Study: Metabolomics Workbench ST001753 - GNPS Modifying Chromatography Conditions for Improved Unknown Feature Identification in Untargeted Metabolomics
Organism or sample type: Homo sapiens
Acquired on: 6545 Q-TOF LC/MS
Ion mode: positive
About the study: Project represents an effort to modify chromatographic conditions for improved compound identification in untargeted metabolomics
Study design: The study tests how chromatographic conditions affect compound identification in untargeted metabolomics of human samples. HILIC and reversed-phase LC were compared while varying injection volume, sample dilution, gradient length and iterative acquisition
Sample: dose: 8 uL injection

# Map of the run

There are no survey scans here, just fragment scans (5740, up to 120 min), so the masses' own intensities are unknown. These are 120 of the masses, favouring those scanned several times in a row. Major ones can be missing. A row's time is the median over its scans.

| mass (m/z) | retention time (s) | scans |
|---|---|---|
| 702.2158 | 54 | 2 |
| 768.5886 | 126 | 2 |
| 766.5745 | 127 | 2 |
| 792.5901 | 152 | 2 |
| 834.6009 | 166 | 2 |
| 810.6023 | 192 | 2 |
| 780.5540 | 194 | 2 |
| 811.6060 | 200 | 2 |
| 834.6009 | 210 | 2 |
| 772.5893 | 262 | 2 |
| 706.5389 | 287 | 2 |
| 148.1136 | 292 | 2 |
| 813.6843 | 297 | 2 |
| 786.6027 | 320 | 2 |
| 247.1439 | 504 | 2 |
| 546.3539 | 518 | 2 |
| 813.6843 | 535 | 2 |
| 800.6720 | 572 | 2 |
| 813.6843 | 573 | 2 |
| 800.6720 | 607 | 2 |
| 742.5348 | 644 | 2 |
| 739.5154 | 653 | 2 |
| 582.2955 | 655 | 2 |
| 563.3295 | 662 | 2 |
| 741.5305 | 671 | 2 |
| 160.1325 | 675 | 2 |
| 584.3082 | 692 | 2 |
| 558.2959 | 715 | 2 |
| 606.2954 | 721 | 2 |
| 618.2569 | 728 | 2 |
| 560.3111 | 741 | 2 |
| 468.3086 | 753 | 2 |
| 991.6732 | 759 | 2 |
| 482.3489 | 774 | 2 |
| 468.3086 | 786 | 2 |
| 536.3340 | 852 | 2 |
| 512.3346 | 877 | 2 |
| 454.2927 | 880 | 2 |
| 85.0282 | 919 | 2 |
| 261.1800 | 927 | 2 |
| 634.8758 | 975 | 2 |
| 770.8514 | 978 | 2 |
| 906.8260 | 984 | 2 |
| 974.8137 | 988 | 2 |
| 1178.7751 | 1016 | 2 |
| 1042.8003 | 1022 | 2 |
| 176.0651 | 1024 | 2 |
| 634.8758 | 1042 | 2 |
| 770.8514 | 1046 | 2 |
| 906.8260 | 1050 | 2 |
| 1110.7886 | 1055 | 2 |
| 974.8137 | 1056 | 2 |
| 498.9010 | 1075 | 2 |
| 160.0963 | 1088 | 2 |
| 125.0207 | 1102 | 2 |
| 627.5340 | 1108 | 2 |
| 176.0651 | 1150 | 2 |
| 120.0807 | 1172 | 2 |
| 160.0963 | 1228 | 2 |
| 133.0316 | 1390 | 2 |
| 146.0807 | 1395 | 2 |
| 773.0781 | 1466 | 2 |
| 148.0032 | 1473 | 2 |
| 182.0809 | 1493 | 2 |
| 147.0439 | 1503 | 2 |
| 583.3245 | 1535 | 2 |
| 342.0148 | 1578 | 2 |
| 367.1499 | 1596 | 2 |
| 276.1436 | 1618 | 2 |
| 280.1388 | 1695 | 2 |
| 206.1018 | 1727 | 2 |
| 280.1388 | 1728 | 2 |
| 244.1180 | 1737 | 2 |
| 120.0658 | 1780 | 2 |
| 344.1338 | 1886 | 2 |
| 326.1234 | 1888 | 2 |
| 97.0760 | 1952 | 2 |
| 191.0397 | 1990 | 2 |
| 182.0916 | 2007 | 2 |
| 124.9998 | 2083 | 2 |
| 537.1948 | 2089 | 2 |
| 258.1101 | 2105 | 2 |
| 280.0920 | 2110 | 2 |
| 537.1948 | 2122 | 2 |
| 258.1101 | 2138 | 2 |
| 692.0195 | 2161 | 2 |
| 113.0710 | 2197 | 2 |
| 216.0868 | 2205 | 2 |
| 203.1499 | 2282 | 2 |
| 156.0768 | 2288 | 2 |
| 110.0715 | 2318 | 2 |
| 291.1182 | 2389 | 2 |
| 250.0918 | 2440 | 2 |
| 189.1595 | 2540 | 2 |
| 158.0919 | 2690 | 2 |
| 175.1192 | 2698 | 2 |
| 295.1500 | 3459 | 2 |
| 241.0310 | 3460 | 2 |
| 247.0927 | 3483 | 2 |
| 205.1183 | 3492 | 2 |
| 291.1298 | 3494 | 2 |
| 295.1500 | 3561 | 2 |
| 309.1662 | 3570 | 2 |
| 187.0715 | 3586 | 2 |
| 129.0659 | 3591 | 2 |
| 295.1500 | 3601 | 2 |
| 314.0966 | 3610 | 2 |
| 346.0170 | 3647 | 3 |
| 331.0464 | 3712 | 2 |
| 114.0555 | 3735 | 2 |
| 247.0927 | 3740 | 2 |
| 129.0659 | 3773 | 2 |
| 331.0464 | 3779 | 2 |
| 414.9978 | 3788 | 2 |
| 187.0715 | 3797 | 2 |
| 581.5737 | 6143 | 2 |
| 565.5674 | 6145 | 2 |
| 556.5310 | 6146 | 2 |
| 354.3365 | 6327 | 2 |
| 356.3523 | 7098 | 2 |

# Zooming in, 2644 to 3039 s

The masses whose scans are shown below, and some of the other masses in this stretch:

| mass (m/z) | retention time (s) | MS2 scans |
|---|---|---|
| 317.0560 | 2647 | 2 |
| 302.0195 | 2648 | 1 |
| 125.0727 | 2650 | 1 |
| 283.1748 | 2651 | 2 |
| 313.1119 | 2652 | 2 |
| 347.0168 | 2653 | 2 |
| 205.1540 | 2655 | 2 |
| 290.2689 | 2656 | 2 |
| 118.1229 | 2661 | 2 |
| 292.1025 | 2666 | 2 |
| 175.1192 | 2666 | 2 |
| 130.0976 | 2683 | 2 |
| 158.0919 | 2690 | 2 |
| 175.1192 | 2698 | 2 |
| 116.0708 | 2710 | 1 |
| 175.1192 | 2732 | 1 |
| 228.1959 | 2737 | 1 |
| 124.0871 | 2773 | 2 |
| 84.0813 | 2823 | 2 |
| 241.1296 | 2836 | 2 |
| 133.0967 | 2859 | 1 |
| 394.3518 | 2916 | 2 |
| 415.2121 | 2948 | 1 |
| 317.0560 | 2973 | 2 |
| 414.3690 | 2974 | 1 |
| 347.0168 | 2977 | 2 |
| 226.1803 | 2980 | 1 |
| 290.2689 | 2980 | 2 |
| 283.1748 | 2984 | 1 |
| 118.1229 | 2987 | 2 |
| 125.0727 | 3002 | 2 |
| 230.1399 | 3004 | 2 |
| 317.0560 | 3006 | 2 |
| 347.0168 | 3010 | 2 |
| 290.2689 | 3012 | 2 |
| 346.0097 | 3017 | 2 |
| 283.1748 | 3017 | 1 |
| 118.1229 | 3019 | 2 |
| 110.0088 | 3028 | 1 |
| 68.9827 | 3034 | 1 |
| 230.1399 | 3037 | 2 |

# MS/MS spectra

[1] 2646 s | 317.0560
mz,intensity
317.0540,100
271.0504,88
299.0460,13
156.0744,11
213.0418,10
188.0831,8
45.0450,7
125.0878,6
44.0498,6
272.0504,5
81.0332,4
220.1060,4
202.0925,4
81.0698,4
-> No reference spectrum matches. Ranked ion formulas (unconfirmed): C12H15Cl2N4O2+ 0.29. Precursor loses H2O to 299.0460, CH2O2 to 271.0504. Small ions: 44.0498 C2H6N+.

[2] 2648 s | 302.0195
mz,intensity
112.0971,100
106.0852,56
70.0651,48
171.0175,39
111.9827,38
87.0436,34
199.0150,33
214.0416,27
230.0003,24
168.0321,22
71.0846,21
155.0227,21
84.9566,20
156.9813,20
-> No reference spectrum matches. No formula scored well. Small ions: 87.0436 C4H7O2+, 71.0846 C5H11+, 70.0651 C4H8N+. Commonly read as 70.0651 (proline immonium), though other structures fit.

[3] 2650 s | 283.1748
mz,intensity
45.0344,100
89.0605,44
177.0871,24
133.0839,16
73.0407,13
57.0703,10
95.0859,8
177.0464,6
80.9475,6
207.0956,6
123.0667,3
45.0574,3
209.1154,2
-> Ion formula probably C12H27O7+. This scan alone may not settle the call.

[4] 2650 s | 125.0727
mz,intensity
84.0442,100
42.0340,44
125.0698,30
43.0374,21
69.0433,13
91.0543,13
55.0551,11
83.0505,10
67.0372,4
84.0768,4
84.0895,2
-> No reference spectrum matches. No formula scored well. Small ions: 42.0340 C2H4N+.

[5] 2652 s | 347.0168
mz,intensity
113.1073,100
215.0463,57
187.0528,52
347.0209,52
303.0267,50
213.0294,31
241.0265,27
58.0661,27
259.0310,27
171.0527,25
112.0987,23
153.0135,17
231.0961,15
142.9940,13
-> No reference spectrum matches. No formula scored well. Precursor loses CO2 to 303.0267. Small ions: 113.1073 C6H13N2+.

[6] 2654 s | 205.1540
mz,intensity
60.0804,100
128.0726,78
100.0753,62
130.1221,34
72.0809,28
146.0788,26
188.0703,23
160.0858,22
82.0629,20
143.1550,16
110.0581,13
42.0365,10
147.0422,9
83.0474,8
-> Ion formula probably C9H21N2O3+. Confidence 0.51.
Assigned peaks: 143.1550 = C8H19N2+; 130.1221 = C7H16NO+; 100.0753 = C5H10NO+; 72.0809 = C4H10N+; 60.0804 = C3H10N+

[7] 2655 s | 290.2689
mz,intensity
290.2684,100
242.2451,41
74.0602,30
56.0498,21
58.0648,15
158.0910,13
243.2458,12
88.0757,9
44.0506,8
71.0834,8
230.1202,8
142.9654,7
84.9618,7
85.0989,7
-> The ion is C16H36NO3+. This scan alone may not settle the call.

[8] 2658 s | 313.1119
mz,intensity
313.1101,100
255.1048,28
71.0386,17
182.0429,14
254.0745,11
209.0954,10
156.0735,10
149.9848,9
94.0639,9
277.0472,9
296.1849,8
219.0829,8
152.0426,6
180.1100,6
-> Ion formula probably C10H18N4NaO6+. Confidence 0.68.
Possible structures for C10H18N4O6 [M+Na]+ (probability): Argininosuccinic acid, N=C(NCCCC(N)C(=O)O)NC(CC(=O)O)C(=O)O 0.09; NC(=O)CN(CCN(CC(N)=O)CC(=O)O)CC(=O)O 0.04; none of these 0.87
Assigned peaks: 313.1101 = C10H18N4NaO6+ (precursor); 255.1048 = C8H16N4NaO4+; 254.0745 = C8H13N3NaO5+; 219.0829 = C7H16NaO6+; 182.0429 = C6H9NNaO4+; 180.1100 = C7H15N3NaO+; 156.0735 = C4H11N3NaO2+; 152.0426 = C4H7N3NaO2+

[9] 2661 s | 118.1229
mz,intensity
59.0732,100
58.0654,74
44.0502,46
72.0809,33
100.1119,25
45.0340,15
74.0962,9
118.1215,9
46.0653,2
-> Likely N,N-Diethylethanolamine, CCN(CC)CCO (C6H15NO, [M+H]+). Confidence 0.80.
Possible structures for C6H15NO [M+H]+ (probability): N,N-Diethylethanolamine, CCN(CC)CCO 0.80; none of these 0.20
Assigned peaks: 118.1215 = C6H16NO+ (precursor); 100.1119 = C6H14N+; 74.0962 = C4H12N+; 72.0809 = C4H10N+; 58.0654 = C3H8N+; 45.0340 = C2H5O+; 44.0502 = C2H6N+

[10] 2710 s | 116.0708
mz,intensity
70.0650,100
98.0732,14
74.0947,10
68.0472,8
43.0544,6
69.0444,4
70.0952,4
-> C5H9NO2, seen as [M+H]+; assigned to Proline, O=C(O)C1CCCN1. Confidence 0.91.
Possible structures for C5H9NO2 [M+H]+ (probability): Proline, O=C(O)C1CCCN1 0.91; none of these 0.09
Assigned peaks: 70.0650 = C4H8N+ pyrrolinium (proline/pyrrolidine immonium); 43.0544 = C3H7+

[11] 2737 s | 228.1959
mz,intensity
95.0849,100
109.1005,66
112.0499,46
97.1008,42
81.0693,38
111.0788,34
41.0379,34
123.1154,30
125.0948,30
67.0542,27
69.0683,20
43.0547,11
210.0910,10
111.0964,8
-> The ion is C13H26NO2+. This scan alone may not settle the call. Confidence 0.96.
Assigned peaks: 109.1005 = C8H13+; 97.1008 = C7H13+; 95.0849 = C7H11+; 81.0693 = C6H9+; 67.0542 = C5H7+; 43.0547 = C3H7+; 41.0379 = C3H5+

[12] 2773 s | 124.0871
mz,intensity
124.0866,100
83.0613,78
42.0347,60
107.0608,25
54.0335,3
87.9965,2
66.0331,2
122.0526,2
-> The ion is C6H10N3+. This scan alone may not settle the call. Confidence 0.96.
Assigned peaks: 124.0866 = C6H10N3+ (precursor); 107.0608 = C6H7N2+; 42.0347 = C2H4N+

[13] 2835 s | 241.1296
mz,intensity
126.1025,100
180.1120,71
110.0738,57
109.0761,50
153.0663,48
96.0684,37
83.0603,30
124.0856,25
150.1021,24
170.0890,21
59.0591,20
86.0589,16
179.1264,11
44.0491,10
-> The ion is C10H17N4O3+. Confidence 1.00.
Assigned peaks: 180.1120 = C9H14N3O+; 153.0663 = C7H9N2O2+; 150.1021 = C8H12N3+; 126.1025 = C6H12N3+; 109.0761 = C6H9N2+; 83.0603 = C4H7N2+; 44.0491 = C2H6N+

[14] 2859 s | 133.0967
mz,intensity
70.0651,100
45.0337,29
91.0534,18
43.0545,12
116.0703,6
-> Ion C5H13N2O2+, likely [M+H]+ of C5H12N2O2; structure open. Confidence 0.74.
Possible structures for C5H12N2O2 [M+H]+ (probability): Ornithine, NCCCC(N)C(=O)O 0.16; 2-(2-aminoethylamino)propanoic acid, CC(NCCN)C(=O)O 0.14; 2-(1-aminoethylamino)propanoic acid, CC(N)NC(C)C(=O)O 0.09; none of these 0.61
Assigned peaks: 116.0703 = C5H10NO2+; 70.0651 = C4H8N+; 45.0337 = C2H5O+; 43.0545 = C3H7+

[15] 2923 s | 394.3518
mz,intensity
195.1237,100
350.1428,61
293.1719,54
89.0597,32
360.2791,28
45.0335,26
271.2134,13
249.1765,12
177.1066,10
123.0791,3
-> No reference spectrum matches. No formula scored well. Small ions: 89.0597 C4H9O2+, 45.0335 C2H5O+. Commonly read as 89.0597 (polyethylene glycol unit), though other structures fit.

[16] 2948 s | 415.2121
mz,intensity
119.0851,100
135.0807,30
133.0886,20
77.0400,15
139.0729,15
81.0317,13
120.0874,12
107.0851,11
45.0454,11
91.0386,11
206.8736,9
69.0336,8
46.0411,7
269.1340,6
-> The ion is C24H31O6+. Confidence 0.93.
Possible structures for C24H30O6 [M+H]+ (probability): Austinoneol, C=C1C2(C)CC3=C(C)C4(C=CC(=O)OC4(C)C)CCC3(C)C1(C(=O)OC)C(=O)C2O 0.13; CCc1ccc(C2OC3COC(c4ccc(CC)cc4)OC3C(C(O)CO)O2)cc1 0.04; none of these 0.83
Assigned peaks: 135.0807 = C9H11O+; 119.0851 = C9H11+; 107.0851 = C8H11+; 91.0386 = C3H7O3+; 69.0336 = C4H5O+

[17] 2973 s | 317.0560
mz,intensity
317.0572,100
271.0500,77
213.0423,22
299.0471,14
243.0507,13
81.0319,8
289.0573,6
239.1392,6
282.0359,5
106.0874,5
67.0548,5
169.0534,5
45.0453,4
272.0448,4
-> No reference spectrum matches. No formula scored well. Precursor loses CH2O2 to 271.0500. Small ions: 67.0548 C5H7+.

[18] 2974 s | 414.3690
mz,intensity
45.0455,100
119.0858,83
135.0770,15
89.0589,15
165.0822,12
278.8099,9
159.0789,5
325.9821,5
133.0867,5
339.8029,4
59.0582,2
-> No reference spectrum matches. Ranked ion formulas (unconfirmed): C23H48N3O3+ 0.61. Top candidate: [M+H]+ of C23H47N3O3. If C23H48N3O3+: fragment formulas: 135.0770 C4H11N2O3+, 119.0858 C9H11+.

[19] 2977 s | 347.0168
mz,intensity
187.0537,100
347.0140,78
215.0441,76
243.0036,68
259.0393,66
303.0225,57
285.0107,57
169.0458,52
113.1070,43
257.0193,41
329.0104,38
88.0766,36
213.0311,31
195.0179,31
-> Ion formula probably C12H7ClF3N4O3+. This scan alone may not settle the call. Confidence 0.52.
Possible structures for C12H6ClF3N4O3 [M+H]+ (probability): O=C(O)c1cnn(-c2nc3cc(OC(F)(F)F)c(Cl)cc3[nH]2)c1 0.23; none of these 0.77
Assigned peaks: 347.0140 = C12H7ClF3N4O3+ (precursor); 259.0393 = C12H6FN3O3+•; 215.0441 = C11H7N2O3+; 187.0537 = C10H6FN3+•; 169.0458 = C9H7F2O+

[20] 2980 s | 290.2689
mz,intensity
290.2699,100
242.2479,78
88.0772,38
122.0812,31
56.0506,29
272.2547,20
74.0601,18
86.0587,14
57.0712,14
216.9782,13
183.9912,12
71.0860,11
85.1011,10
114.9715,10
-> The ion is C16H36NO3+. This scan alone may not settle the call.

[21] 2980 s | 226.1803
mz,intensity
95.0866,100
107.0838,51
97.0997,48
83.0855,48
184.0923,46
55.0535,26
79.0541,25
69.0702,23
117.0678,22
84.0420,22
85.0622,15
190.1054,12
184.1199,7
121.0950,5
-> The ion is C13H24NO2+.

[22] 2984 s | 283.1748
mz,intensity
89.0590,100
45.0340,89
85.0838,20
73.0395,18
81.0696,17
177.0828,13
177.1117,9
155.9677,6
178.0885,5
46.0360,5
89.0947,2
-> [M+H]+ of C12H26O7; best candidate, uncertain: Hexaethylene glycol, OCCOCCOCCOCCOCCOCCO. Confidence 0.66. Likely class: Organooxygen compounds.
Possible structures for C12H26O7 [M+H]+ (probability): Hexaethylene glycol, OCCOCCOCCOCCOCCOCCO 0.66; none of these 0.34
Assigned peaks: 177.1117 = C8H17O4+; 89.0590 = C4H9O2+; 81.0696 = C6H9+; 45.0340 = C2H5O+

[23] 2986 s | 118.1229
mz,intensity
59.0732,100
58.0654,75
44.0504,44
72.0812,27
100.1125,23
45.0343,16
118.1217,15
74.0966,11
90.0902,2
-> Likely N,N-Diethylethanolamine, CCN(CC)CCO (C6H15NO, [M+H]+). Confidence 0.80.
Possible structures for C6H15NO [M+H]+ (probability): N,N-Diethylethanolamine, CCN(CC)CCO 0.80; none of these 0.20
Assigned peaks: 118.1217 = C6H16NO+ (precursor); 100.1125 = C6H14N+; 74.0966 = C4H12N+; 72.0812 = C4H10N+; 58.0654 = C3H8N+; 45.0343 = C2H5O+; 44.0504 = C2H6N+

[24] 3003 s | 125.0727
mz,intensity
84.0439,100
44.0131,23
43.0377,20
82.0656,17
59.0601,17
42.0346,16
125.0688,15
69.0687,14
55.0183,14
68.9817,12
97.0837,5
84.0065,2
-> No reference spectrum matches. No formula scored well. Small ions: 82.0656 C5H8N+, 55.0183 C3H3O+, 42.0346 C2H4N+.

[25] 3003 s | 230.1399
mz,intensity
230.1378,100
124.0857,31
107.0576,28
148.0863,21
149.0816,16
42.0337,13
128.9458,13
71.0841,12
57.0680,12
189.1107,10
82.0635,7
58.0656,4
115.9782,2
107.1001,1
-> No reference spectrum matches. No formula scored well. Small ions: 148.0863 C8H10N3+, 58.0656 C3H8N+, 42.0337 C2H4N+.

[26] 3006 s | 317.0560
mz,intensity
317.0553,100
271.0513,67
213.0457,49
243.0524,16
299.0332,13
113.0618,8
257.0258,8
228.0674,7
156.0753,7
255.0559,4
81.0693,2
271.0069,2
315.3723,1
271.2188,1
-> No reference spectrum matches. Ranked ion formulas (unconfirmed): C13H14N2NaO4S+ 0.12. Precursor loses CH2O2 to 271.0513.

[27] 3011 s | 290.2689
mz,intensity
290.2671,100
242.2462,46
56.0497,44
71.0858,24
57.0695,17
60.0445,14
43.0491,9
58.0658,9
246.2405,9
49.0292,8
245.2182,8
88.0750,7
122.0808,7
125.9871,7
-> Ion formula probably C16H36NO3+. Confidence 0.86.
Possible structures for C16H32O3 [M+NH4]+ (probability): hydroxyhexadecanoate, CCCCCCCCCCCCCCC(O)C(=O)O 0.21; none of these 0.79
Assigned peaks: 290.2671 = C16H36NO3+ (precursor); 242.2462 = C15H32NO+; 122.0808 = C4H12NO3+; 88.0750 = C4H10NO+; 71.0858 = C5H11+; 60.0445 = C2H6NO+; 58.0658 = C3H8N+; 57.0695 = C4H9+; 56.0497 = C3H6N+; 49.0292 = CH5O2+

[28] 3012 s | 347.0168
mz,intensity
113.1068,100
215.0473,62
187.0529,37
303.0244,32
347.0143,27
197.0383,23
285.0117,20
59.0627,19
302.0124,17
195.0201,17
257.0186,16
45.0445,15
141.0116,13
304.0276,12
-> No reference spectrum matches. No formula scored well. Small ions: 113.1068 C6H13N2+.

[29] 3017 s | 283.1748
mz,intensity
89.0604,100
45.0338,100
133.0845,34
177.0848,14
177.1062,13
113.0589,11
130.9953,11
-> [M+H]+ of C12H26O7; best candidate, uncertain: Hexaethylene glycol, OCCOCCOCCOCCOCCOCCO. Confidence 0.68.
Possible structures for C12H26O7 [M+H]+ (probability): Hexaethylene glycol, OCCOCCOCCOCCOCCOCCO 0.68; none of these 0.32
Assigned peaks: 113.0589 = C6H9O2+; 89.0604 = C4H9O2+; 45.0338 = C2H5O+

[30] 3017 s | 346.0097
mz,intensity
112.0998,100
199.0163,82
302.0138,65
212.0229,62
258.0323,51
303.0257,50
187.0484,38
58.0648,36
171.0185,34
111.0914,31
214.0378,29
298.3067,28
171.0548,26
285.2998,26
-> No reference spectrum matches. No formula scored well. Small ions: 111.0914 C6H11N2+, 58.0648 C3H8N+.

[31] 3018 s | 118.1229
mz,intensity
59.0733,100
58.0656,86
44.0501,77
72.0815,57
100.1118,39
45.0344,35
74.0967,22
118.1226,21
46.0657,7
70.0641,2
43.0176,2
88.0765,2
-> Likely N,N-Diethylethanolamine, CCN(CC)CCO (C6H15NO, [M+H]+). Confidence 0.80.
Possible structures for C6H15NO [M+H]+ (probability): N,N-Diethylethanolamine, CCN(CC)CCO 0.80; none of these 0.20
Assigned peaks: 118.1226 = C6H16NO+ (precursor); 100.1118 = C6H14N+; 74.0967 = C4H12N+; 72.0815 = C4H10N+; 58.0656 = C3H8N+; 46.0657 = C2H8N+; 45.0344 = C2H5O+; 44.0501 = C2H6N+

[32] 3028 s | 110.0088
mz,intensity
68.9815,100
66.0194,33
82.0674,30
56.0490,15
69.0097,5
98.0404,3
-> Ion formula probably CH4NO5+. This scan alone may not settle the call. Much of the strong signal is not assigned to this ion.

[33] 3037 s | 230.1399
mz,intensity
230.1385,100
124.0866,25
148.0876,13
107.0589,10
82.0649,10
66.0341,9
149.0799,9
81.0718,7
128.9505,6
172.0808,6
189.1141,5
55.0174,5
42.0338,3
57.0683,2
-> The ion is C12H16N5+. This scan alone may not settle the call. Confidence 0.98.
Assigned peaks: 230.1385 = C12H16N5+ (precursor); 189.1141 = C10H13N4+; 148.0876 = C8H10N3+; 124.0866 = C6H10N3+; 82.0649 = C5H8N+; 66.0341 = C4H4N+; 42.0338 = C2H4N+

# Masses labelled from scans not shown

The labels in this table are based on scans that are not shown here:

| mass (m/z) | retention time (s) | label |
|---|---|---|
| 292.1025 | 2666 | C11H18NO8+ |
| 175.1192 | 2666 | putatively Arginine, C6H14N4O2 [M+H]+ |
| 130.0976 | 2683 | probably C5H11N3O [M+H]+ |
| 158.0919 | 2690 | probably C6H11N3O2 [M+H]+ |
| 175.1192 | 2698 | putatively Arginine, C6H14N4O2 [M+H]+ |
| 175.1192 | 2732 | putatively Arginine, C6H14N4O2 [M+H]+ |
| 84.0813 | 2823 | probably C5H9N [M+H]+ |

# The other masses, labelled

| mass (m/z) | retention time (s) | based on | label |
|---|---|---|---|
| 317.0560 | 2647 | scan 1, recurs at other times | unlabelled (perhaps background, or a peak's tail) |
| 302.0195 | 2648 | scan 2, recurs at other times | unlabelled (perhaps background, or a peak's tail) |
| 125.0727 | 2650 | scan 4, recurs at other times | unlabelled (perhaps background, or a peak's tail) |
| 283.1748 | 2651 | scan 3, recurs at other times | tentatively C12H27O7+ (perhaps background, or a peak's tail) |
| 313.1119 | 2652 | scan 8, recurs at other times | tentatively C10H18N4NaO6+ (perhaps background, or a peak's tail) |
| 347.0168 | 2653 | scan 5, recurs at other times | unlabelled (perhaps background, or a peak's tail) |
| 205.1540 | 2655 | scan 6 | tentatively C9H21N2O3+ |
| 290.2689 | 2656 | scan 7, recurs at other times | probably C16H36NO3+ (perhaps background, or a peak's tail) |
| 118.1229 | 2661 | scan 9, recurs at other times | likely N,N-Diethylethanolamine, C6H15NO [M+H]+, usually a lab contaminant (perhaps background, or a peak's tail) |
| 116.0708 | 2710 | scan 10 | Proline, C5H9NO2 [M+H]+ |
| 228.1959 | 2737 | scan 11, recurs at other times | probably C13H26NO2+ (perhaps background, or a peak's tail) |
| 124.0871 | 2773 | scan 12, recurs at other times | probably C6H10N3+ (perhaps background, or a peak's tail) |
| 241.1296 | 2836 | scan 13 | C10H17N4O3+ |
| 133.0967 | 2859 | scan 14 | probably C5H12N2O2 [M+H]+ |
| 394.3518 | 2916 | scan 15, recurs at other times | unlabelled (perhaps background, or a peak's tail) |
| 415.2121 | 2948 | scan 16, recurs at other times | C24H31O6+ (perhaps background, or a peak's tail) |
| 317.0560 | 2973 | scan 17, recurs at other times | unlabelled (perhaps background, or a peak's tail) |
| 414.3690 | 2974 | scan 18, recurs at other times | unlabelled (perhaps background, or a peak's tail) |
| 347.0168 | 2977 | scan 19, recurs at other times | tentatively C12H7ClF3N4O3+ (perhaps background, or a peak's tail) |
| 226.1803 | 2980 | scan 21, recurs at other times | probably C13H24NO2+ (perhaps background, or a peak's tail) |
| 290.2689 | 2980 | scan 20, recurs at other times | probably C16H36NO3+ (perhaps background, or a peak's tail) |
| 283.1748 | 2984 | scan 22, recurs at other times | tentatively Hexaethylene glycol, C12H26O7 [M+H]+, usually a lab contaminant (perhaps background, or a peak's tail) |
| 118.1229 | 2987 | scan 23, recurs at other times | likely N,N-Diethylethanolamine, C6H15NO [M+H]+, usually a lab contaminant (perhaps background, or a peak's tail) |
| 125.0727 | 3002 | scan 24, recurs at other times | unlabelled (perhaps background, or a peak's tail) |
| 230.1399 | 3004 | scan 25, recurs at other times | unlabelled (perhaps background, or a peak's tail) |
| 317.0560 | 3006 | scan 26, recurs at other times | unlabelled (perhaps background, or a peak's tail) |
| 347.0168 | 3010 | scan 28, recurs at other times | unlabelled (perhaps background, or a peak's tail) |
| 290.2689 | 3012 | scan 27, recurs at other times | tentatively C16H36NO3+ (perhaps background, or a peak's tail) |
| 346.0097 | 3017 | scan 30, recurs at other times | unlabelled (perhaps background, or a peak's tail) |
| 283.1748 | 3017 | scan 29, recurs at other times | tentatively Hexaethylene glycol, C12H26O7 [M+H]+, usually a lab contaminant (perhaps background, or a peak's tail) |
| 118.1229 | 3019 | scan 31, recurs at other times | likely N,N-Diethylethanolamine, C6H15NO [M+H]+, usually a lab contaminant (perhaps background, or a peak's tail) |
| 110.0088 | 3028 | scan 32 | tentatively CH4NO5+ (the spectrum may be mixed) |
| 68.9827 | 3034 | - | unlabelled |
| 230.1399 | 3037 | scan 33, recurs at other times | probably C12H16N5+ (perhaps background, or a peak's tail) |